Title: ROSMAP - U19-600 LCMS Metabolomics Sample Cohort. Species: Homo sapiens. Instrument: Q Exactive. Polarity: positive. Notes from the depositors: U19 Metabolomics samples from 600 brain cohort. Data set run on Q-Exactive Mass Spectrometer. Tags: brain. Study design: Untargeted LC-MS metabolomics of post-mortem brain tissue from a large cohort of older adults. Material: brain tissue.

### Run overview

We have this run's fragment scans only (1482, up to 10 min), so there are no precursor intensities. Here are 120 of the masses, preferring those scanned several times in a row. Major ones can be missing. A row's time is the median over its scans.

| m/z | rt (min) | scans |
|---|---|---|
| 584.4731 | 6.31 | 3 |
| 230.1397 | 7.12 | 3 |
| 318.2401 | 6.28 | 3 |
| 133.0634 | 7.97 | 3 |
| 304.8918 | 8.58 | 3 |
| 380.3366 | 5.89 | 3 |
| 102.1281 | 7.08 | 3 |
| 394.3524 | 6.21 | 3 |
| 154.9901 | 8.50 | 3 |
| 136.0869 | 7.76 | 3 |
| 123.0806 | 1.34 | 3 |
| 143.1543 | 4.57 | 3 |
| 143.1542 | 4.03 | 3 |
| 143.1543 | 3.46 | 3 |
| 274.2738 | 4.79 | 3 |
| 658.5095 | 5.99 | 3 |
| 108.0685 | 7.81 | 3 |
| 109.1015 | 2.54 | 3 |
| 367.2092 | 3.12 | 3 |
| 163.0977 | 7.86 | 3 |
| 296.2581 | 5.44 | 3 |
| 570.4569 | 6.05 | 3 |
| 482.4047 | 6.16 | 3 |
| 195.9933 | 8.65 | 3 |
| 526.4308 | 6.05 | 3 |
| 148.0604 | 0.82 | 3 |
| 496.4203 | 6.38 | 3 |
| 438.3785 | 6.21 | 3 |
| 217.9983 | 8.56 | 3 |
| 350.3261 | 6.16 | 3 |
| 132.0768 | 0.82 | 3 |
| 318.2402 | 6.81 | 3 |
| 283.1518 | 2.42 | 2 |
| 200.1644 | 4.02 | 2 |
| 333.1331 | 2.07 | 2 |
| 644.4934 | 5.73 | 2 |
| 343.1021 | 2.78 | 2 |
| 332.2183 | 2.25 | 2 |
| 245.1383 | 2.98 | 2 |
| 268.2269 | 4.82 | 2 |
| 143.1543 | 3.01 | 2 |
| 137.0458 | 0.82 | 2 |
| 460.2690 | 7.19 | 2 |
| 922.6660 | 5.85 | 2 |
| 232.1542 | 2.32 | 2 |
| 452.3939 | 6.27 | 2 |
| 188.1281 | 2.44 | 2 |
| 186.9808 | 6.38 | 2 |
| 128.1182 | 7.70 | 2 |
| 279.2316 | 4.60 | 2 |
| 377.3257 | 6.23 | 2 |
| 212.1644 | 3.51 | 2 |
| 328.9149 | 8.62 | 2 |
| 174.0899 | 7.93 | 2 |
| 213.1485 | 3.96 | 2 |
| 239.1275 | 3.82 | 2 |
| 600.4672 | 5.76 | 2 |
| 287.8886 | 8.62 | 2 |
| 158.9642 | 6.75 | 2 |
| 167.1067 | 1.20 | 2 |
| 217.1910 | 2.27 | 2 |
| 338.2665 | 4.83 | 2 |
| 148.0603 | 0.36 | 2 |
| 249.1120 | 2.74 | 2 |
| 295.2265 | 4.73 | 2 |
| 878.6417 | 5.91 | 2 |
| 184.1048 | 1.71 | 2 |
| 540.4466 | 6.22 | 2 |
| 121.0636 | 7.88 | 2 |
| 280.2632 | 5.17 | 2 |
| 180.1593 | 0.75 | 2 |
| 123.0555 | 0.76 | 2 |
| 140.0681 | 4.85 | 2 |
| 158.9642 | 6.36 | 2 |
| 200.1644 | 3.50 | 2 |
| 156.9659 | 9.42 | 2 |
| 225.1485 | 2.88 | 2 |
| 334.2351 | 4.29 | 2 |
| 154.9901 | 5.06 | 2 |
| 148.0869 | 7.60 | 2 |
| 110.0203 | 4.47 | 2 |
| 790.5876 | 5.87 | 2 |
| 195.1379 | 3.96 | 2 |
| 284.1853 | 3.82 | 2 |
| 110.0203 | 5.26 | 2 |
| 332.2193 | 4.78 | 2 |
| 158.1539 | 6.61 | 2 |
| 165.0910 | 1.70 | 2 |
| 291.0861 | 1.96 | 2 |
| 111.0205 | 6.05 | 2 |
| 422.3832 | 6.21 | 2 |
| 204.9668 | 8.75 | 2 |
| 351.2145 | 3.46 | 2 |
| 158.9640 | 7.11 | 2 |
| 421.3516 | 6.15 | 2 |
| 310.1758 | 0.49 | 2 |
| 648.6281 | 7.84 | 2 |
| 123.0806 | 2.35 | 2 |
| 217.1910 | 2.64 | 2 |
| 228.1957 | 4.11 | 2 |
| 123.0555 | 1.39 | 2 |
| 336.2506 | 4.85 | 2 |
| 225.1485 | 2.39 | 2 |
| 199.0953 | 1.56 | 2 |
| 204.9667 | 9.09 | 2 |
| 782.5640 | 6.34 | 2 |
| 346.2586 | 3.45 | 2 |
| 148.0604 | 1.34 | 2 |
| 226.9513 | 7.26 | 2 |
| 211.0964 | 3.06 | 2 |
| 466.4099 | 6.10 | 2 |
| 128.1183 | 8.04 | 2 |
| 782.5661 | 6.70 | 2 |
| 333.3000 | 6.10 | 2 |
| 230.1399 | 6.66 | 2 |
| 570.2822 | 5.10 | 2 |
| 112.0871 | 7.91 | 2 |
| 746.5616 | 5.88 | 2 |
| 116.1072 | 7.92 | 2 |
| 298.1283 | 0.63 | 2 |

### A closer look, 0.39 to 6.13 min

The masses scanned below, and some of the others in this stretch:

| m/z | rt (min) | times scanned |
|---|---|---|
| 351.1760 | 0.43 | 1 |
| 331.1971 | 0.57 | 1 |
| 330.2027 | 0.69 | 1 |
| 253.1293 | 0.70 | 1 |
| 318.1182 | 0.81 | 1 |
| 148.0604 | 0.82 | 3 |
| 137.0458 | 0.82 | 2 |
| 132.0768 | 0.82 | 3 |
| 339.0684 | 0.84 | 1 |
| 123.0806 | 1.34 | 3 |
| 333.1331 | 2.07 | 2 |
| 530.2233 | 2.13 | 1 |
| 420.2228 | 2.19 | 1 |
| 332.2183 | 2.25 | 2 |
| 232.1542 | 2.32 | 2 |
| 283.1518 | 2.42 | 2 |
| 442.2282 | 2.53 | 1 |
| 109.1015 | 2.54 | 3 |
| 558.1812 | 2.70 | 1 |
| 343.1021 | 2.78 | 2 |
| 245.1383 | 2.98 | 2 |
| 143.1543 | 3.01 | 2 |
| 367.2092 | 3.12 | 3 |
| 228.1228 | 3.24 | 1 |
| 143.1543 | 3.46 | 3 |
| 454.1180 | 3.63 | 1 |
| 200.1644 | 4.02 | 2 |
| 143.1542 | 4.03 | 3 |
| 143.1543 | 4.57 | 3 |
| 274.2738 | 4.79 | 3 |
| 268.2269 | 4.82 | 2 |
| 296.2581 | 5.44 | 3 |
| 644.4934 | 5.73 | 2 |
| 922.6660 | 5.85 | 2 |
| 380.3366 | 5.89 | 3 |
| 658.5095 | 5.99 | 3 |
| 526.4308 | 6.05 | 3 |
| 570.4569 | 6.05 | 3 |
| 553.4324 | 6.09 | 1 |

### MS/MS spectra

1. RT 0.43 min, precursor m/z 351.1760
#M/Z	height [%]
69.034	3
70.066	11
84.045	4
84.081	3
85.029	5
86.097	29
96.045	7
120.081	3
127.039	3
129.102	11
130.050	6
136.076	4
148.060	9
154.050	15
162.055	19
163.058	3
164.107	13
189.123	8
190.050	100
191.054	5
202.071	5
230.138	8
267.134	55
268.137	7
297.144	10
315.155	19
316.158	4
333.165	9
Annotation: Ion C14H27N2O8+, likely [M+H]+ of C14H26N2O8; structure open. Class: Carboxylic acids and derivatives.
Peaks:
  70.066 C4H8N+
  85.029 C4H5O2+
  86.097 C5H12N+
  96.045 C5H6NO+
  129.102 C6H13N2O+
  130.050 C5H8NO3+
  136.076 C8H10NO+
  148.060 C5H10NO4+
  154.050 C7H8NO3+
  162.055 C9H8NO2+
  164.107 C10H14NO+
  189.123 C8H17N2O3+ (loss of C6H10O5)
  190.050 C10H8NO3+
  202.071 C8H12NO5+ (loss of C6H15NO3)
  230.138 C11H20NO4+ (loss of C3H7NO4)
  267.134 C13H19N2O4+
  297.144 C14H21N2O5+ (loss of 3 H2O)
  315.155 C14H23N2O6+ (loss of 2 H2O)
  333.165 C14H25N2O7+ (loss of H2O)

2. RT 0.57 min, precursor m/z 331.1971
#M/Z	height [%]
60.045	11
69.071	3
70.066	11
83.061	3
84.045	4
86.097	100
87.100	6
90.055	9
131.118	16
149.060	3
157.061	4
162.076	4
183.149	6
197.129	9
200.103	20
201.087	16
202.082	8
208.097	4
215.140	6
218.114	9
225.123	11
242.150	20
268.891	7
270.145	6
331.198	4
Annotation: Ion C14H27N4O5+, likely [M+H]+ of C14H26N4O5; structure open.
Chance of each structure for C14H26N4O5 [M+H]+:
  Leu-Gln-Ala, CC(C)CC(N)C(=O)NC(CCC(N)=O)C(=O)NC(C)C(=O)O (16%)
  Ile-Gln-Ala, CCC(C)C(N)C(=O)NC(CCC(N)=O)C(=O)NC(C)C(=O)O (13%)
  not listed (71%)
Peaks:
  60.045 C2H6NO+
  70.066 C4H8N+
  84.045 C4H6NO+
  86.097 C5H12N+
  90.055 C3H8NO2+
  131.118 C6H15N2O+
  157.061 C6H9N2O3+ (loss of C8H18N2O2)
  183.149 C10H19N2O+ (loss of C4H8N2O4)
  197.129 C10H17N2O2+ (loss of C4H10N2O3)
  200.103 C8H14N3O3+ (loss of C6H13NO2)
  201.087 C8H13N2O4+ (loss of C6H14N2O)
  202.082 C7H12N3O4+ (loss of C7H15NO)
  215.140 C10H19N2O3+ (loss of C4H8N2O2)
  218.114 C8H16N3O4+ (loss of C6H11NO)
  225.123 C11H17N2O3+ (loss of C3H10N2O2)
  242.150 C11H20N3O3+ (loss of C3H7NO2)
  270.145 C12H20N3O4+ (loss of C2H7NO)
  331.198 precursor

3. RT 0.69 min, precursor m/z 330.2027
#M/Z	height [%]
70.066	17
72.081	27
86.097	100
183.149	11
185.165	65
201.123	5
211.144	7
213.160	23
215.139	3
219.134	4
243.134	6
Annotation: The ion is C15H28N3O5+.
Peaks:
  70.066 C4H8N+
  72.081 C4H10N+
  86.097 C5H12N+
  183.149 C10H19N2O+ (loss of C5H9NO4)
  185.165 C10H21N2O+ (loss of C5H7NO4)
  201.123 C9H17N2O3+ (loss of C6H11NO2)
  211.144 C11H19N2O2+ (loss of C4H9NO3)
  213.160 C11H21N2O2+ (loss of C4H7NO3)
  219.134 C9H19N2O4+ (loss of C6H9NO)
  243.134 C11H19N2O4+ (loss of C4H9NO)

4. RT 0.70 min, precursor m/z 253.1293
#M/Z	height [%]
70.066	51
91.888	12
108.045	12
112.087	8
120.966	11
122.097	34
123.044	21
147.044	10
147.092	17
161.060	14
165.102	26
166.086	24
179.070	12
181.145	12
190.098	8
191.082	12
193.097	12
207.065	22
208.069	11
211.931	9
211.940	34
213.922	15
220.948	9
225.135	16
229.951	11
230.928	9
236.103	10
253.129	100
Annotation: The ion is C11H17N4O3+.
Peaks:
  70.066 C4H8N+ (loss of C7H9N3O3)
  108.045 C6H6NO+ (loss of C5H11N3O2)
  112.087 C5H10N3+ (loss of C6H7NO3)
  122.097 C8H12N+ (loss of C3H5N3O3)
  123.044 C7H7O2+ (loss of C4H10N4O)
  147.044 C9H7O2+ (loss of C2H10N4O)
  147.092 C9H11N2+ (loss of C2H6N2O3)
  165.102 C9H13N2O+ (loss of C2H4N2O2)
  166.086 C9H12NO2+ (loss of C2H5N3O)
  181.145 C9H17N4+ (loss of C2O3)
  190.098 C10H12N3O+ (loss of CH5NO2)
  191.082 C10H11N2O2+ (loss of CH6N2O)
  193.097 C10H13N2O2+ (loss of CH4N2O)
  225.135 C10H17N4O2+ (loss of CO)
  236.103 C11H14N3O3+ (loss of NH3)
  253.129 precursor

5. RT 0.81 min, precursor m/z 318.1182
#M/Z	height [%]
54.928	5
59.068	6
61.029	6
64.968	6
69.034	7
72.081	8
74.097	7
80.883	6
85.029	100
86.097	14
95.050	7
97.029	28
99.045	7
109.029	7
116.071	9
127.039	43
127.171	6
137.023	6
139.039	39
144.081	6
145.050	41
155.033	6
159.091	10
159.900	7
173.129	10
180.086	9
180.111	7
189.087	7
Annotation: The ion is C13H20NO8+. Class: Organooxygen compounds.
Peaks:
  61.029 C2H5O2+
  69.034 C4H5O+
  85.029 C4H5O2+
  95.050 C6H7O+
  97.029 C5H5O2+
  99.045 C5H7O2+
  109.029 C6H5O2+
  127.039 C6H7O3+ (loss of C7H13NO5)
  137.023 C7H5O3+ (loss of C6H15NO5)
  139.039 C7H7O3+ (loss of C6H13NO5)
  145.050 C6H9O4+ (loss of C7H11NO4)
  155.033 C7H7O4+ (loss of C6H13NO4)
  180.086 C6H14NO5+ (loss of C7H6O3)

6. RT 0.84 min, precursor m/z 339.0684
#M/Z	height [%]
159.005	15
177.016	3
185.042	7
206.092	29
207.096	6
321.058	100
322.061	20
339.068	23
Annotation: Ion C13H16NaO9+, likely [M+Na]+ of C13H16O9; structure open.
Peaks:
  159.005 C7H4NaO3+ (loss of C6H12O6)
  185.042 C6H10NaO5+ (loss of C7H6O4)
  321.058 C13H14NaO8+ (loss of H2O)
  339.068 precursor

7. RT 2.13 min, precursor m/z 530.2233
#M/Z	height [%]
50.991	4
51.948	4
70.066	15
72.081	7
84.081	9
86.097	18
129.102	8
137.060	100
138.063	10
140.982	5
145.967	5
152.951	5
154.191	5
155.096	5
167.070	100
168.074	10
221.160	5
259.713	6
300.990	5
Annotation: Ion C24H36NO12+, likely [M+NH4]+ of C24H32O12; structure open.
Peaks:
  137.060 C8H9O2+
  167.070 C9H11O3+

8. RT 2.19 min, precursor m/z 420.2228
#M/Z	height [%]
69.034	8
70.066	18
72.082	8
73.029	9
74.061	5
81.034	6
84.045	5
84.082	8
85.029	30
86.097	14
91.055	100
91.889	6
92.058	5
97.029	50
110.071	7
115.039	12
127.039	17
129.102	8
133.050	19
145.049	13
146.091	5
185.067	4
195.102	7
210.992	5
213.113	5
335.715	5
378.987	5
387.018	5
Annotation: Ion C19H34NO9+, likely [M+NH4]+ of C19H30O9; structure open.
Peaks:
  69.034 C4H5O+
  73.029 C3H5O2+
  81.034 C5H5O+
  85.029 C4H5O2+
  91.055 C7H7+
  97.029 C5H5O2+
  115.039 C5H7O3+
  127.039 C6H7O3+
  133.050 C5H9O4+
  145.049 C6H9O4+
  195.102 C11H15O3+
  213.113 C11H17O4+

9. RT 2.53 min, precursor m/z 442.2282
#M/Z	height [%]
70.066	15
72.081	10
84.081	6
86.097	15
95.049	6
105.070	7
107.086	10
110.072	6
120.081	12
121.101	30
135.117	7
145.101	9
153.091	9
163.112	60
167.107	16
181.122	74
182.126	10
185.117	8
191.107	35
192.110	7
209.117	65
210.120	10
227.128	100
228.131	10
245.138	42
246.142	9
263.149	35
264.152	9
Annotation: Ion C18H36NO11+, likely [M+NH4]+ of C18H32O11; structure open.
Peaks:
  95.049 C6H7O+
  105.070 C8H9+
  107.086 C8H11+
  121.101 C9H13+
  135.117 C10H15+
  145.101 C11H13+
  153.091 C9H13O2+
  163.112 C11H15O+
  167.107 C10H15O2+
  181.122 C11H17O2+
  185.117 C10H17O3+
  191.107 C12H15O2+
  209.117 C12H17O3+
  227.128 C12H19O4+
  245.138 C12H21O5+ (loss of C6H15NO6)
  263.149 C12H23O6+ (loss of C6H13NO5)

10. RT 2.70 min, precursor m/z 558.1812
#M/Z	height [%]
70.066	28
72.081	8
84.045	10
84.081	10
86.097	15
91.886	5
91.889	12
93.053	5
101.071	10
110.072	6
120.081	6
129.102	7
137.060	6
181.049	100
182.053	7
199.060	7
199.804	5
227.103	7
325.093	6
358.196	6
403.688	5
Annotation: The ion is C24H32NO14+. Class: Tannins.
Peaks:
  137.060 C8H9O2+
  181.049 C9H9O4+
  199.060 C9H11O5+
  325.093 C15H17O8+

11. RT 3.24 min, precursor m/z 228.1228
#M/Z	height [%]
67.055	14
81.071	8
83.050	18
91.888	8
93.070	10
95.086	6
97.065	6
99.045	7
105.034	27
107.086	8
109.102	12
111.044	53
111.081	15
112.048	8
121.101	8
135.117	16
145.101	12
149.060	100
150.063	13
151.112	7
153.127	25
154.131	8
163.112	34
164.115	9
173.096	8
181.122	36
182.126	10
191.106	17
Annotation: Ion C11H18NO4+, likely [M+NH4]+ of C11H14O4; structure open. Class: Benzene and substituted derivatives.
Chance of each structure for C11H14O4 [M+NH4]+:
  2-(2-Hydroxyethoxy)ethyl benzoate, O=C(OCCOCCO)c1ccccc1 (44%)
  not listed (56%)
Peaks:
  67.055 C5H7+ (loss of C6H11NO4)
  81.071 C6H9+ (loss of C5H9NO4)
  83.050 C5H7O+ (loss of C6H11NO3)
  93.070 C7H9+ (loss of C4H9NO4)
  95.086 C7H11+ (loss of C4H7NO4)
  97.065 C6H9O+ (loss of C5H9NO3)
  99.045 C5H7O2+ (loss of C6H11NO2)
  105.034 C7H5O+
  107.086 C8H11+ (loss of C3H7NO4)
  109.102 C8H13+ (loss of C3H5NO4)
  111.044 C6H7O2+ (loss of C5H11NO2)
  111.081 C7H11O+ (loss of C4H7NO3)
  121.101 C9H13+ (loss of C2H5NO4)
  135.117 C10H15+ (loss of CH3NO4)
  149.060 C9H9O2+
  151.112 C10H15O+ (loss of CH3NO3)
  153.127 C10H17O+ (loss of CHNO3)

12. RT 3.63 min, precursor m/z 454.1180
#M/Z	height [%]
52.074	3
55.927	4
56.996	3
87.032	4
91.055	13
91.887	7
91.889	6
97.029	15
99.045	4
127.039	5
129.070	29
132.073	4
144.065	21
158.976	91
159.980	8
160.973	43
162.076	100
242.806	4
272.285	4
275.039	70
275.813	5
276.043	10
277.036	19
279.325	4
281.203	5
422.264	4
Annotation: Ion C22H26Cl2NO5+, likely [M+H]+ of C22H25Cl2NO5; structure open.
Chance of each structure for C22H25Cl2NO5 [M+H]+:
  OCC1OC(NC2CCC(c3ccc(Cl)c(Cl)c3)c3ccccc32)C(O)C(O)C1O (11%)
  O=C(CNC1CCC(c2ccc(Cl)c(Cl)c2)c2ccccc21)C(O)C(O)C(O)CO (in silico) (4%)
  not listed (85%)
Peaks:
  91.055 C7H7+
  97.029 C5H5O2+
  127.039 C6H7O3+
  129.070 C10H9+
  144.065 C6H10NO3+
  158.976 C7H5Cl2+
  162.076 C6H12NO4+
  275.039 C16H13Cl2+ (loss of C6H13NO5)

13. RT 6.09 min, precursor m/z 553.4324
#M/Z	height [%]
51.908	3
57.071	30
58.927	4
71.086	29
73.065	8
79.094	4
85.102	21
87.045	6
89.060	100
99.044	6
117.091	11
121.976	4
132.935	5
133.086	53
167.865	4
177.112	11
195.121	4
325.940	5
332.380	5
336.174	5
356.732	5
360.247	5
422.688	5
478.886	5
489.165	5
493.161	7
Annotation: Ion C29H61O9+, likely [M+H]+ of C29H60O9; structure open. Class: Organooxygen compounds.
Chance of each structure for C29H60O9 [M+H]+:
  CCCCCCCCCCCCCOCCOCCOCCOCCOCCOCCOCCOCCO (27%)
  CCCCCCC(C)CCCCCOCCOCCOCCOCCOCCOCCOCCOCCO (in silico) (3%)
  not listed (70%)
Peaks:
  57.071 C4H9+
  71.086 C5H11+
  73.065 C4H9O+
  85.102 C6H13+
  87.045 C4H7O2+
  89.060 C4H9O2+
  99.044 C5H7O2+
  117.091 C6H13O2+
  133.086 C6H13O3+
  177.112 C8H17O4+

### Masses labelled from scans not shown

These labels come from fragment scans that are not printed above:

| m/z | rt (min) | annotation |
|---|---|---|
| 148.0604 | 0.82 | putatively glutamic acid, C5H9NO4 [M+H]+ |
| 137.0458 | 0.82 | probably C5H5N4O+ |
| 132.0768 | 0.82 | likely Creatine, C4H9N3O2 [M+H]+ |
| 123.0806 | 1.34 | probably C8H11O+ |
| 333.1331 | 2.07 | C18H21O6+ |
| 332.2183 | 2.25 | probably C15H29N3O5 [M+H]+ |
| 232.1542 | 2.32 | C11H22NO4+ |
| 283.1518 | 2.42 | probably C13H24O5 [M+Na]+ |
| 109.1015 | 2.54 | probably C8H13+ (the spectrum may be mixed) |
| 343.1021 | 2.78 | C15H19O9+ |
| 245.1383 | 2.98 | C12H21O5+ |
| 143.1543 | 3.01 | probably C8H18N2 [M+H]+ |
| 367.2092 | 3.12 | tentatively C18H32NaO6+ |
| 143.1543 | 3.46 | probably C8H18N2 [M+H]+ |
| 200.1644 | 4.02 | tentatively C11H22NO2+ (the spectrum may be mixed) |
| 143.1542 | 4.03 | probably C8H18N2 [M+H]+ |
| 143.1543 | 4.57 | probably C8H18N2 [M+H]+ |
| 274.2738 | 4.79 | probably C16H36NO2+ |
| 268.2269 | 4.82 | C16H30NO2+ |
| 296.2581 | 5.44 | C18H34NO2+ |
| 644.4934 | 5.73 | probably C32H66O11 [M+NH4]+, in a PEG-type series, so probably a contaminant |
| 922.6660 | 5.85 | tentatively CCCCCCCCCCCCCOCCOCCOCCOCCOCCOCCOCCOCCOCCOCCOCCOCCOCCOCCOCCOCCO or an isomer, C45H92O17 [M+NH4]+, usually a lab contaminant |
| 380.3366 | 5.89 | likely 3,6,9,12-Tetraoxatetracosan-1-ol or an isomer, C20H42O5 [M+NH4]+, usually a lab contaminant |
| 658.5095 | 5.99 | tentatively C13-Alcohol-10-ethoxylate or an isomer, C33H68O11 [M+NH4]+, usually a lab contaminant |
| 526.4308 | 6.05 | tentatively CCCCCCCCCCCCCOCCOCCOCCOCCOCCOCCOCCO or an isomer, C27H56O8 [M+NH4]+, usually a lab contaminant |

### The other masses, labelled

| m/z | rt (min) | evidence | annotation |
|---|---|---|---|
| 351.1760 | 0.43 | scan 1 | probably C14H26N2O8 [M+H]+ |
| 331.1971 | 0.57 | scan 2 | probably C14H26N4O5 [M+H]+ |
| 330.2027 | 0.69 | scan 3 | C15H28N3O5+ |
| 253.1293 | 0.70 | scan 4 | C11H17N4O3+ |
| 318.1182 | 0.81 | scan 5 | C13H20NO8+ |
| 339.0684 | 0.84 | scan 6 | probably C13H16O9 [M+Na]+ |
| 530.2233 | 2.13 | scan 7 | probably C24H32O12 [M+NH4]+ |
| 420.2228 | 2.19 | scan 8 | probably C19H30O9 [M+NH4]+ |
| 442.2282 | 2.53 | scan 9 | probably C18H32O11 [M+NH4]+ |
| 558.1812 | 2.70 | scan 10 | C24H32NO14+ |
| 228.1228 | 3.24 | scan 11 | probably C11H14O4 [M+NH4]+ |
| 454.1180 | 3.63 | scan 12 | probably C22H25Cl2NO5 [M+H]+ |
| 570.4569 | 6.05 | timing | probably [M+NH4]+ of the molecule that gives 553.4324 (C29H60O9) |
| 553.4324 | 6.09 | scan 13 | probably C29H60O9 [M+H]+ |

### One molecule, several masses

- At 6.09 min, 2 masses probably come from one molecule, C29H60O9: 553.4324 [M+H]+ and 570.4569 [M+NH4]+.